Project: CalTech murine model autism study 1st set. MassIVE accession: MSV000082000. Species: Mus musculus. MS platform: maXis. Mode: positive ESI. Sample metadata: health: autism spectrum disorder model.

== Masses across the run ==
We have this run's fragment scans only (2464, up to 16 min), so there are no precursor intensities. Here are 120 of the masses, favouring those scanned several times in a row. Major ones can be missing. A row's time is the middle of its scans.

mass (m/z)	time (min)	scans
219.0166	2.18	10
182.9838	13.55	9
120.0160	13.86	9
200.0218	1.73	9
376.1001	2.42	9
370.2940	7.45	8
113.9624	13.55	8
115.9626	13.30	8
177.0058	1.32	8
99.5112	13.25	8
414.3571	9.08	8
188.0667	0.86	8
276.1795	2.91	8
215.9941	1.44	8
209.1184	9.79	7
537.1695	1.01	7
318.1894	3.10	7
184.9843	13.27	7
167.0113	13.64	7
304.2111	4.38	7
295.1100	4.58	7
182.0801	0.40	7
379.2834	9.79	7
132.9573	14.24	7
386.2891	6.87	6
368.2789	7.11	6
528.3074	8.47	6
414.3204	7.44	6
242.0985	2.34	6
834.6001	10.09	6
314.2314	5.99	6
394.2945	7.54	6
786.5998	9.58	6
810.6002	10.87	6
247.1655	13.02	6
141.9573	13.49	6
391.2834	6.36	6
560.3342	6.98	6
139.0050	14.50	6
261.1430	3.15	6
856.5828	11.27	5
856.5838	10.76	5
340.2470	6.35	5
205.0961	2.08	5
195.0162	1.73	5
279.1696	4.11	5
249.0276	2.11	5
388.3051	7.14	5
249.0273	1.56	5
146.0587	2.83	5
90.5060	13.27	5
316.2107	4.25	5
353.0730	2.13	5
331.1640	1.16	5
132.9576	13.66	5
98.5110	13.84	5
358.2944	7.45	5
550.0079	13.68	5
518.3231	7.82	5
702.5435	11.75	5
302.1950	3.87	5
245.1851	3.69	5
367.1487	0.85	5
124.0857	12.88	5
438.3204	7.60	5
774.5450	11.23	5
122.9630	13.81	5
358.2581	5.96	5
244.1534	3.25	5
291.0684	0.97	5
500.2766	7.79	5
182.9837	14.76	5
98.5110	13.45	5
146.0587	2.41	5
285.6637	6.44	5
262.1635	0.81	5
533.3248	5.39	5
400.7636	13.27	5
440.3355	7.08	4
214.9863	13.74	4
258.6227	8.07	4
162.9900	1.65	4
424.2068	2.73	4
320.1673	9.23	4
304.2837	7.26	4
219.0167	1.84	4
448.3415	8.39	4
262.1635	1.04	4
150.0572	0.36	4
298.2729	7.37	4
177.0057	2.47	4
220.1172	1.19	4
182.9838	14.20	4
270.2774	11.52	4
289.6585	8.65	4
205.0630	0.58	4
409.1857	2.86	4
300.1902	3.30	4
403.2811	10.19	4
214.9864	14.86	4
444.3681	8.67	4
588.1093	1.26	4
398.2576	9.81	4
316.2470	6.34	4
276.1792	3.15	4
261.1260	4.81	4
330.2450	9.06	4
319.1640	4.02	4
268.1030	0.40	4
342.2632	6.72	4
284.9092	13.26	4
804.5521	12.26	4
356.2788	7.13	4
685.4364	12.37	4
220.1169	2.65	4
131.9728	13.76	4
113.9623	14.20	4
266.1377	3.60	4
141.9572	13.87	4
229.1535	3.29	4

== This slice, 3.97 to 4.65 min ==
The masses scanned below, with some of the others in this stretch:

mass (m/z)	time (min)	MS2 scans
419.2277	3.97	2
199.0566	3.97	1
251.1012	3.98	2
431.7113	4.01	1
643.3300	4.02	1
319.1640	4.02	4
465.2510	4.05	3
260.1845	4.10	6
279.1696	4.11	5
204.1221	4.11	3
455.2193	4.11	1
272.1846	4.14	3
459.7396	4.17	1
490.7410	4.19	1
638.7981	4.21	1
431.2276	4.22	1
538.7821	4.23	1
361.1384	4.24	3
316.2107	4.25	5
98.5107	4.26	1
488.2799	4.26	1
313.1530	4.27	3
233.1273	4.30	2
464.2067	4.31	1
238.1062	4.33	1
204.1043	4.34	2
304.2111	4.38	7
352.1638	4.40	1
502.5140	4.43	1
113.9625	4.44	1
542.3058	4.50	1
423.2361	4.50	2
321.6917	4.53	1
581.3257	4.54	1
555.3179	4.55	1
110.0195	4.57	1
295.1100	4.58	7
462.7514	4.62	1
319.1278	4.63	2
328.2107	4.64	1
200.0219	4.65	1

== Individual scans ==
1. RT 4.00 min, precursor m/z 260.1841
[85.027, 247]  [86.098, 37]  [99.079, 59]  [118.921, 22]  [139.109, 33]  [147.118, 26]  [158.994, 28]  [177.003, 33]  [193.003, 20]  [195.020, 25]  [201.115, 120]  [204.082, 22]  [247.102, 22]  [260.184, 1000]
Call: Ion formula C13H26NO4+; adduct and structure open. (p = 0.98). Class: Fatty Acyls.
Fragment ions: m/z 85.027 C4H5O2+; m/z 99.079 C6H11O+; m/z 260.184 C13H26NO4+ precursor

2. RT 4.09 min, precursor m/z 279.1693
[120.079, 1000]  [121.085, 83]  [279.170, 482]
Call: Neutral formula C15H22N2O3 ([M+H]+); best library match H-Phe-Leu-OH, SMILES CC(C)CC(NC(=O)C(N)Cc1ccccc1)C(=O)O. The isomer Phenylalanylisoleucine (CCC(C)C(NC(=O)C(N)Cc1ccccc1)C(=O)O) fits about as well. (Carboxylic acids and derivatives).
Fragment ions: m/z 120.079 C8H10N+; m/z 279.170 C15H23N2O3+ precursor

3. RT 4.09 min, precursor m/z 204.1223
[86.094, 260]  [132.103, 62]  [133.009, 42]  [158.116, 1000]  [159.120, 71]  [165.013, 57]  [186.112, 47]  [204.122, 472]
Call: Ion formula C9H18NO4+; adduct and structure open. (p = 0.98). Class: Carboxylic acids and derivatives. A better scan would help confirm this.
Fragment ions: m/z 158.116 C8H16NO2+; m/z 186.112 C9H16NO3+; m/z 204.122 C9H18NO4+ precursor

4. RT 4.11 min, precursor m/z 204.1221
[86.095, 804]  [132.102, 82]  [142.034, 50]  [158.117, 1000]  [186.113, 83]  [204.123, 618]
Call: Ion formula C9H18NO4+; adduct and structure open. (p = 1.00).
Fragment ions: m/z 86.095 C5H12N+; m/z 132.102 C6H14NO2+; m/z 158.117 C8H16NO2+; m/z 186.113 C9H16NO3+; m/z 204.123 C9H18NO4+ precursor

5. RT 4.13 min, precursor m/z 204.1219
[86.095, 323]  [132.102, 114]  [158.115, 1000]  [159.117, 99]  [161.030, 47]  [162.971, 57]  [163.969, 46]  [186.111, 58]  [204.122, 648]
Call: Ion formula C9H18NO4+; adduct and structure open. A better scan would help confirm this. (p = 0.98).
Fragment ions: m/z 86.095 C5H12N+; m/z 132.102 C6H14NO2+; m/z 158.115 C8H16NO2+; m/z 186.111 C9H16NO3+; m/z 204.122 C9H18NO4+ precursor

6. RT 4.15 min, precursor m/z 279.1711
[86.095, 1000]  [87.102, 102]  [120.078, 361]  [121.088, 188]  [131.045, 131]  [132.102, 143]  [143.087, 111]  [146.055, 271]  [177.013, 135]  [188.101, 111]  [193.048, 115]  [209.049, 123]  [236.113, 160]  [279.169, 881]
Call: C15H23N2O3+; most likely C15H22N2O3 as [M+H]+. No structure assigned. (p = 0.75). Class: Carboxylic acids and derivatives. A better scan would help confirm this.
Fragment ions: m/z 86.095 C5H12N+; m/z 131.045 C4H7N2O3+; m/z 132.102 C6H14NO2+; m/z 279.169 C15H23N2O3+ precursor

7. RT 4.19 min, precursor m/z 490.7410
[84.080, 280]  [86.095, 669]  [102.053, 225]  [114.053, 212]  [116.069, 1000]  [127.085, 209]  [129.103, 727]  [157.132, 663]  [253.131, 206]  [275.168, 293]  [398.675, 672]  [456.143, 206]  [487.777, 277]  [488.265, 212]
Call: Fragments with one fitting formula: 116.069 C5H10NO2+, 102.053 C4H8NO2+, 86.095 C5H12N+, 84.080 C5H10N+. Often a marker: 86.095 (leucine or isoleucine immonium), 84.080 (lysine or pipecolate immonium); isomers are possible.

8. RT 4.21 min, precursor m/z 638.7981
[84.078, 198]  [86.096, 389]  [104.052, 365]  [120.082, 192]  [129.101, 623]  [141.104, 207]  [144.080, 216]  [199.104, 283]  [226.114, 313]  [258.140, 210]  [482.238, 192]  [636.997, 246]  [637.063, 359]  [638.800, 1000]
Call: Fragments with one fitting formula: 144.080 C10H10N+, 86.096 C5H12N+. Often a marker: 86.096 (leucine or isoleucine immonium); isomers are possible.

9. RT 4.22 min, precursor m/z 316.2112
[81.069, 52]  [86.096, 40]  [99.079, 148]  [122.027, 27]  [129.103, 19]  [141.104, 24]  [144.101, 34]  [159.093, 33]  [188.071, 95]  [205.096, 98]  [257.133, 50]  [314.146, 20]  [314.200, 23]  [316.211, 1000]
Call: Ion formula probably C16H30NO5+.

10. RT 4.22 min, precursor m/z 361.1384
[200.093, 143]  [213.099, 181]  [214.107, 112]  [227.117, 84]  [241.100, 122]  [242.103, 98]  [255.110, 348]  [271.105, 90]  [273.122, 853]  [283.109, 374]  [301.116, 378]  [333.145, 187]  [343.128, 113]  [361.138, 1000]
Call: C18H21N2O6+; most likely C18H20N2O6 as [M+H]+. No structure assigned. (p = 0.84).
Fragment ions: m/z 214.107 C10H16NO4+; m/z 227.117 C14H15N2O+; m/z 255.110 C15H15N2O2+; m/z 271.105 C15H15N2O3+; m/z 273.122 C15H17N2O3+; m/z 301.116 C16H17N2O4+; m/z 333.145 C17H21N2O5+; m/z 343.128 C18H19N2O5+; m/z 361.138 C18H21N2O6+ precursor

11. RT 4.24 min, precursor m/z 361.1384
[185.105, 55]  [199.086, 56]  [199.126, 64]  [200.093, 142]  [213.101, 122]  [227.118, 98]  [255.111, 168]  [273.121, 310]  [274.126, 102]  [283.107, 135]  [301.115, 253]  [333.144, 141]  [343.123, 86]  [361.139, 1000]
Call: C18H21N2O6+; most likely C18H20N2O6 as [M+H]+. No structure assigned. (p = 0.83).
Fragment ions: m/z 185.105 C12H13N2+; m/z 199.086 C12H11N2O+; m/z 213.101 C13H13N2O+; m/z 227.118 C14H15N2O+; m/z 255.111 C15H15N2O2+; m/z 273.121 C15H17N2O3+; m/z 283.107 C16H15N2O3+; m/z 301.115 C16H17N2O4+; m/z 333.144 C17H21N2O5+; m/z 361.139 C18H21N2O6+ precursor

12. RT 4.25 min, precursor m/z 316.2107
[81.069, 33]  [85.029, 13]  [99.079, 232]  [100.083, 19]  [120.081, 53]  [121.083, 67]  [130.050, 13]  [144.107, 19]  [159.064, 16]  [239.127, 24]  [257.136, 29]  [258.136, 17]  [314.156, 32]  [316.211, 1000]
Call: Ion formula probably C16H30NO5+. (p = 0.57).
Fragment ions: m/z 81.069 C6H9+; m/z 99.079 C6H11O+; m/z 120.081 C8H10N+; m/z 130.050 C5H8NO3+; m/z 159.064 C7H11O4+; m/z 239.127 C13H19O4+; m/z 257.136 C13H21O5+; m/z 316.211 C16H30NO5+ precursor

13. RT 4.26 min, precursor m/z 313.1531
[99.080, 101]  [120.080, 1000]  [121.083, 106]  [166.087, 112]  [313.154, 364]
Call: Tentatively Phe-Phe, NC(Cc1ccccc1)C(=O)NC(Cc1ccccc1)C(=O)O or a related isomer (C18H20N2O3, [M+H]+). A better scan would help confirm this. (p = 0.52).
Fragment ions: m/z 99.080 C6H11O+; m/z 120.080 C8H10N+; m/z 313.154 C18H21N2O3+ precursor

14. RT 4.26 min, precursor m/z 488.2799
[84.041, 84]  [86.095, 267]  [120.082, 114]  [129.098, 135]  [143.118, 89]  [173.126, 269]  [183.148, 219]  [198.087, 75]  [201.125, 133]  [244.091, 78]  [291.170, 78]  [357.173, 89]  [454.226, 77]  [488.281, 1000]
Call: Fragments with one fitting formula: 143.118 C7H15N2O+, 86.095 C5H12N+. Often a marker: 86.095 (leucine or isoleucine immonium); isomers are possible.

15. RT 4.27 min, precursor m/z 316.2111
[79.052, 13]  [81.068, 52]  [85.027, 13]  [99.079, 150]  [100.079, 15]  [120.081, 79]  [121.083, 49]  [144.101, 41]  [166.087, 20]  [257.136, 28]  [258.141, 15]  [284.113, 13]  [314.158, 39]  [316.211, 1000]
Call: C16H30NO5+; most likely C16H29NO5 as [M+H]+. No structure assigned. (p = 0.82).
Fragment ions: m/z 81.068 C6H9+; m/z 85.027 C4H5O2+; m/z 99.079 C6H11O+; m/z 120.081 C8H10N+; m/z 144.101 C7H14NO2+; m/z 257.136 C13H21O5+; m/z 316.211 C16H30NO5+ precursor

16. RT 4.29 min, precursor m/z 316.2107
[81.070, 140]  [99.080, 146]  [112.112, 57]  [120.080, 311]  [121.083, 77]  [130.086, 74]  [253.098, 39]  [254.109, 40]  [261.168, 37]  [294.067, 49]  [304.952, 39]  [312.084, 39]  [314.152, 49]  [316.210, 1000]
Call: C16H30NO5+; most likely C16H29NO5 as [M+H]+. No structure assigned. A better scan would help confirm this. (p = 0.76).
Fragment ions: m/z 81.070 C6H9+; m/z 99.080 C6H11O+; m/z 112.112 C7H14N+; m/z 120.080 C8H10N+; m/z 130.086 C6H12NO2+; m/z 261.168 C13H25O5+; m/z 316.210 C16H30NO5+ precursor

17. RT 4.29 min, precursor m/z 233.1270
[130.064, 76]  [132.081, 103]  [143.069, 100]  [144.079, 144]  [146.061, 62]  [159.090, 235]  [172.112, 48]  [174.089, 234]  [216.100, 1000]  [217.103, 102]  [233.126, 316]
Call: Tryptophan ethyl ester, C13H16N2O2, [M+H]+, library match (level 2). SMILES CCOC(=O)C(N)Cc1c[nH]c2ccccc12.
Fragment ions: m/z 130.064 C9H8N+ indolylmethyl (quinolinium); m/z 132.081 C9H10N+; m/z 144.079 C10H10N+; m/z 159.090 C10H11N2+ tryptophan immonium; m/z 172.112 C12H14N+; m/z 174.089 C11H12NO+; m/z 216.100 C13H14NO2+; m/z 233.126 C13H17N2O2+ precursor

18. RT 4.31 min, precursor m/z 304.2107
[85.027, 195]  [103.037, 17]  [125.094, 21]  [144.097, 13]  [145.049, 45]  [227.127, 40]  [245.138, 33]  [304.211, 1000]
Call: Ion formula C15H30NO5+; adduct and structure open. (p = 1.00). Class: Fatty Acyls.
Fragment ions: m/z 85.027 C4H5O2+; m/z 125.094 C8H13O+; m/z 145.049 C6H9O4+; m/z 227.127 C12H19O4+; m/z 245.138 C12H21O5+; m/z 304.211 C15H30NO5+ precursor

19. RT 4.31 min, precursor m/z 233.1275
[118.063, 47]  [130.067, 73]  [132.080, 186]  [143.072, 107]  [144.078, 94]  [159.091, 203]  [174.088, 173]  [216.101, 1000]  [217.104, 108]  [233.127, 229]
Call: Ion formula C13H17N2O2+; adduct and structure open. A better scan would help confirm this. (p = 0.97).
Fragment ions: m/z 118.063 C8H8N+; m/z 132.080 C9H10N+; m/z 159.091 C10H11N2+; m/z 216.101 C13H14NO2+; m/z 233.127 C13H17N2O2+ precursor

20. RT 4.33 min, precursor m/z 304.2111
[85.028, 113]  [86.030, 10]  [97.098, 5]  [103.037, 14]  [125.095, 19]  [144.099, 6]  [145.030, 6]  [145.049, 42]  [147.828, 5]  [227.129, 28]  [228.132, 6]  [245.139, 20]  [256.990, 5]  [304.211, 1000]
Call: Ion formula C15H30NO5+; adduct and structure open. (p = 0.98). Class: Fatty Acyls. A better scan would help confirm this.
Fragment ions: m/z 85.028 C4H5O2+; m/z 125.095 C8H13O+; m/z 145.049 C6H9O4+; m/z 245.139 C12H21O5+; m/z 304.211 C15H30NO5+ precursor

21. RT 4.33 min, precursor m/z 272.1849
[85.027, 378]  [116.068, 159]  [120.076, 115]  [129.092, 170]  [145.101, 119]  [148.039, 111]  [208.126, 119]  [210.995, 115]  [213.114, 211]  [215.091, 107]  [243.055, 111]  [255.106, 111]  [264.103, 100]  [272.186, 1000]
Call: Ion formula probably C14H26NO4+.

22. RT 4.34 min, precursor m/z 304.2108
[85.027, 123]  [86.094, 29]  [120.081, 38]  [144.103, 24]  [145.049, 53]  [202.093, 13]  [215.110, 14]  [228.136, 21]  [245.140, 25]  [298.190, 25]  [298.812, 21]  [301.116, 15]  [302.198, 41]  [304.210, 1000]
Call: A weak lead: CAR 8:0;O, C15H29NO5, [M+H]+. A better scan would help confirm this. (p = 0.67).
Fragment ions: m/z 85.027 C4H5O2+; m/z 120.081 C8H10N+; m/z 145.049 C6H9O4+; m/z 304.210 C15H30NO5+ precursor

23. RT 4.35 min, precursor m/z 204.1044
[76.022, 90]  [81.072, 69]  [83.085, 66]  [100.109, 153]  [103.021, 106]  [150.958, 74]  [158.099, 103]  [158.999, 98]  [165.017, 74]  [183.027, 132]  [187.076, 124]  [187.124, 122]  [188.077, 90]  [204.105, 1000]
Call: Ion formula C9H18NO2S+; adduct and structure open. A better scan would help confirm this.

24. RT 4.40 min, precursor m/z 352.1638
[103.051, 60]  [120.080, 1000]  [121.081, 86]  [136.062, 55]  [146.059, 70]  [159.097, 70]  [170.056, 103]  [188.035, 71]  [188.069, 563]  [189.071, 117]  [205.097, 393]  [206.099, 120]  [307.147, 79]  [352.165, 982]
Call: Tentative: H-phe-trp-oh (C20H21N3O3, [M+H]+), NC(Cc1ccccc1)C(=O)NC(Cc1c[nH]c2ccccc12)C(=O)O, or a close isomer.
Fragment ions: m/z 120.080 C8H10N+; m/z 146.059 C9H8NO+; m/z 188.069 C11H10NO2+; m/z 205.097 C11H13N2O2+; m/z 352.165 C20H22N3O3+ precursor

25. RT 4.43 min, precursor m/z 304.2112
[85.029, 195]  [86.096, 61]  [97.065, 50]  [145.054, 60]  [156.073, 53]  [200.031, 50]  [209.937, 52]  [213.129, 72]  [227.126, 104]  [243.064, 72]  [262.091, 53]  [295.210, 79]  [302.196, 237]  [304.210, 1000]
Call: Ion formula C15H30NO5+; adduct and structure open. A better scan would help confirm this.

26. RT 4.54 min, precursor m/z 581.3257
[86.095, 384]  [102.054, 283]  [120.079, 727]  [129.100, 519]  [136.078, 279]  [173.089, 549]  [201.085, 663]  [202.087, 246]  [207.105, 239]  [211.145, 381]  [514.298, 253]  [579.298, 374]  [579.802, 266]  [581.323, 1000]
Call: Fragments with one fitting formula: 102.054 C4H8NO2+, 86.095 C5H12N+. Often a marker: 86.095 (leucine or isoleucine immonium); isomers are possible.

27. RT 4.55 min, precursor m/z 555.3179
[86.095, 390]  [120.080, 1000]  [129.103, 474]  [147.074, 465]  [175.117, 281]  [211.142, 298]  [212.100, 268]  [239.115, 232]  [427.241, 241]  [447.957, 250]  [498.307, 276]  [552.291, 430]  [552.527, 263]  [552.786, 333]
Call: Fragments with one fitting formula: 147.074 C5H11N2O3+, 120.080 C8H10N+, 86.095 C5H12N+. Often a marker: 120.080 (phenylalanine immonium), 86.095 (leucine or isoleucine immonium); isomers are possible.

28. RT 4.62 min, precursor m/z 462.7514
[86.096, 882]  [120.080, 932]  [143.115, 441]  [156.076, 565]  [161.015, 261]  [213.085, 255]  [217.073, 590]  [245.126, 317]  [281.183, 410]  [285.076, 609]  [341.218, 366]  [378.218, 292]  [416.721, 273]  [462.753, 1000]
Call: Fragments with one fitting formula: 120.080 C8H10N+, 86.096 C5H12N+. Often a marker: 120.080 (phenylalanine immonium), 86.096 (leucine or isoleucine immonium); isomers are possible.

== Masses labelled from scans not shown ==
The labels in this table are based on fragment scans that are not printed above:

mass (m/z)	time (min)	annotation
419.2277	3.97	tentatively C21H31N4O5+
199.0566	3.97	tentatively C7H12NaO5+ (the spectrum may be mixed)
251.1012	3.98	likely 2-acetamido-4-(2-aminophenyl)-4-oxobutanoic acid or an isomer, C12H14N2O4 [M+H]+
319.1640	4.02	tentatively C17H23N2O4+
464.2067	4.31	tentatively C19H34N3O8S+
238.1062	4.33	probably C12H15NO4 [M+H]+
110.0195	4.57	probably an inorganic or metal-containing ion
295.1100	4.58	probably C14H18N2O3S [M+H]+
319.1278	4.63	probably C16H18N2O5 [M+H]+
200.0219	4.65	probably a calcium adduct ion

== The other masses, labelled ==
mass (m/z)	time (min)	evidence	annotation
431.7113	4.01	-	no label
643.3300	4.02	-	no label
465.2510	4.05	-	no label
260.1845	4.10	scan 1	C13H26NO4+
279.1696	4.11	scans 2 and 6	putatively H-Phe-Leu-OH or an isomer, C15H22N2O3 [M+H]+
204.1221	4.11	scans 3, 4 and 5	probably C9H18NO4+
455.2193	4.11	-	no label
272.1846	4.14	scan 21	tentatively C14H26NO4+
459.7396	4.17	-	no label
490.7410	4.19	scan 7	no label
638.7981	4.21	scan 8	no label
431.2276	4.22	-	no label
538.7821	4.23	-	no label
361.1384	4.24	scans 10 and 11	probably C18H20N2O6 [M+H]+
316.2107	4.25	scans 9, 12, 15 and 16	probably C16H29NO5 [M+H]+
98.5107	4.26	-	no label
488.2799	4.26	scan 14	no label
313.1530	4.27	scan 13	tentatively Phe-Phe or an isomer, C18H20N2O3 [M+H]+
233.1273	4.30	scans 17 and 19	putatively Tryptophan ethyl ester, C13H16N2O2 [M+H]+
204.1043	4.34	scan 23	probably C9H18NO2S+
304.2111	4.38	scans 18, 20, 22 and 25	tentatively CAR 8:0;O, C15H29NO5 [M+H]+
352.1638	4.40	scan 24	tentatively H-phe-trp-oh or an isomer, C20H21N3O3 [M+H]+
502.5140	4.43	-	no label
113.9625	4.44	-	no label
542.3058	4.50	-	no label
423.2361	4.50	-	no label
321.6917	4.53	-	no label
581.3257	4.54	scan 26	no label
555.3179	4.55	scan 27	no label
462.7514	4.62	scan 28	no label
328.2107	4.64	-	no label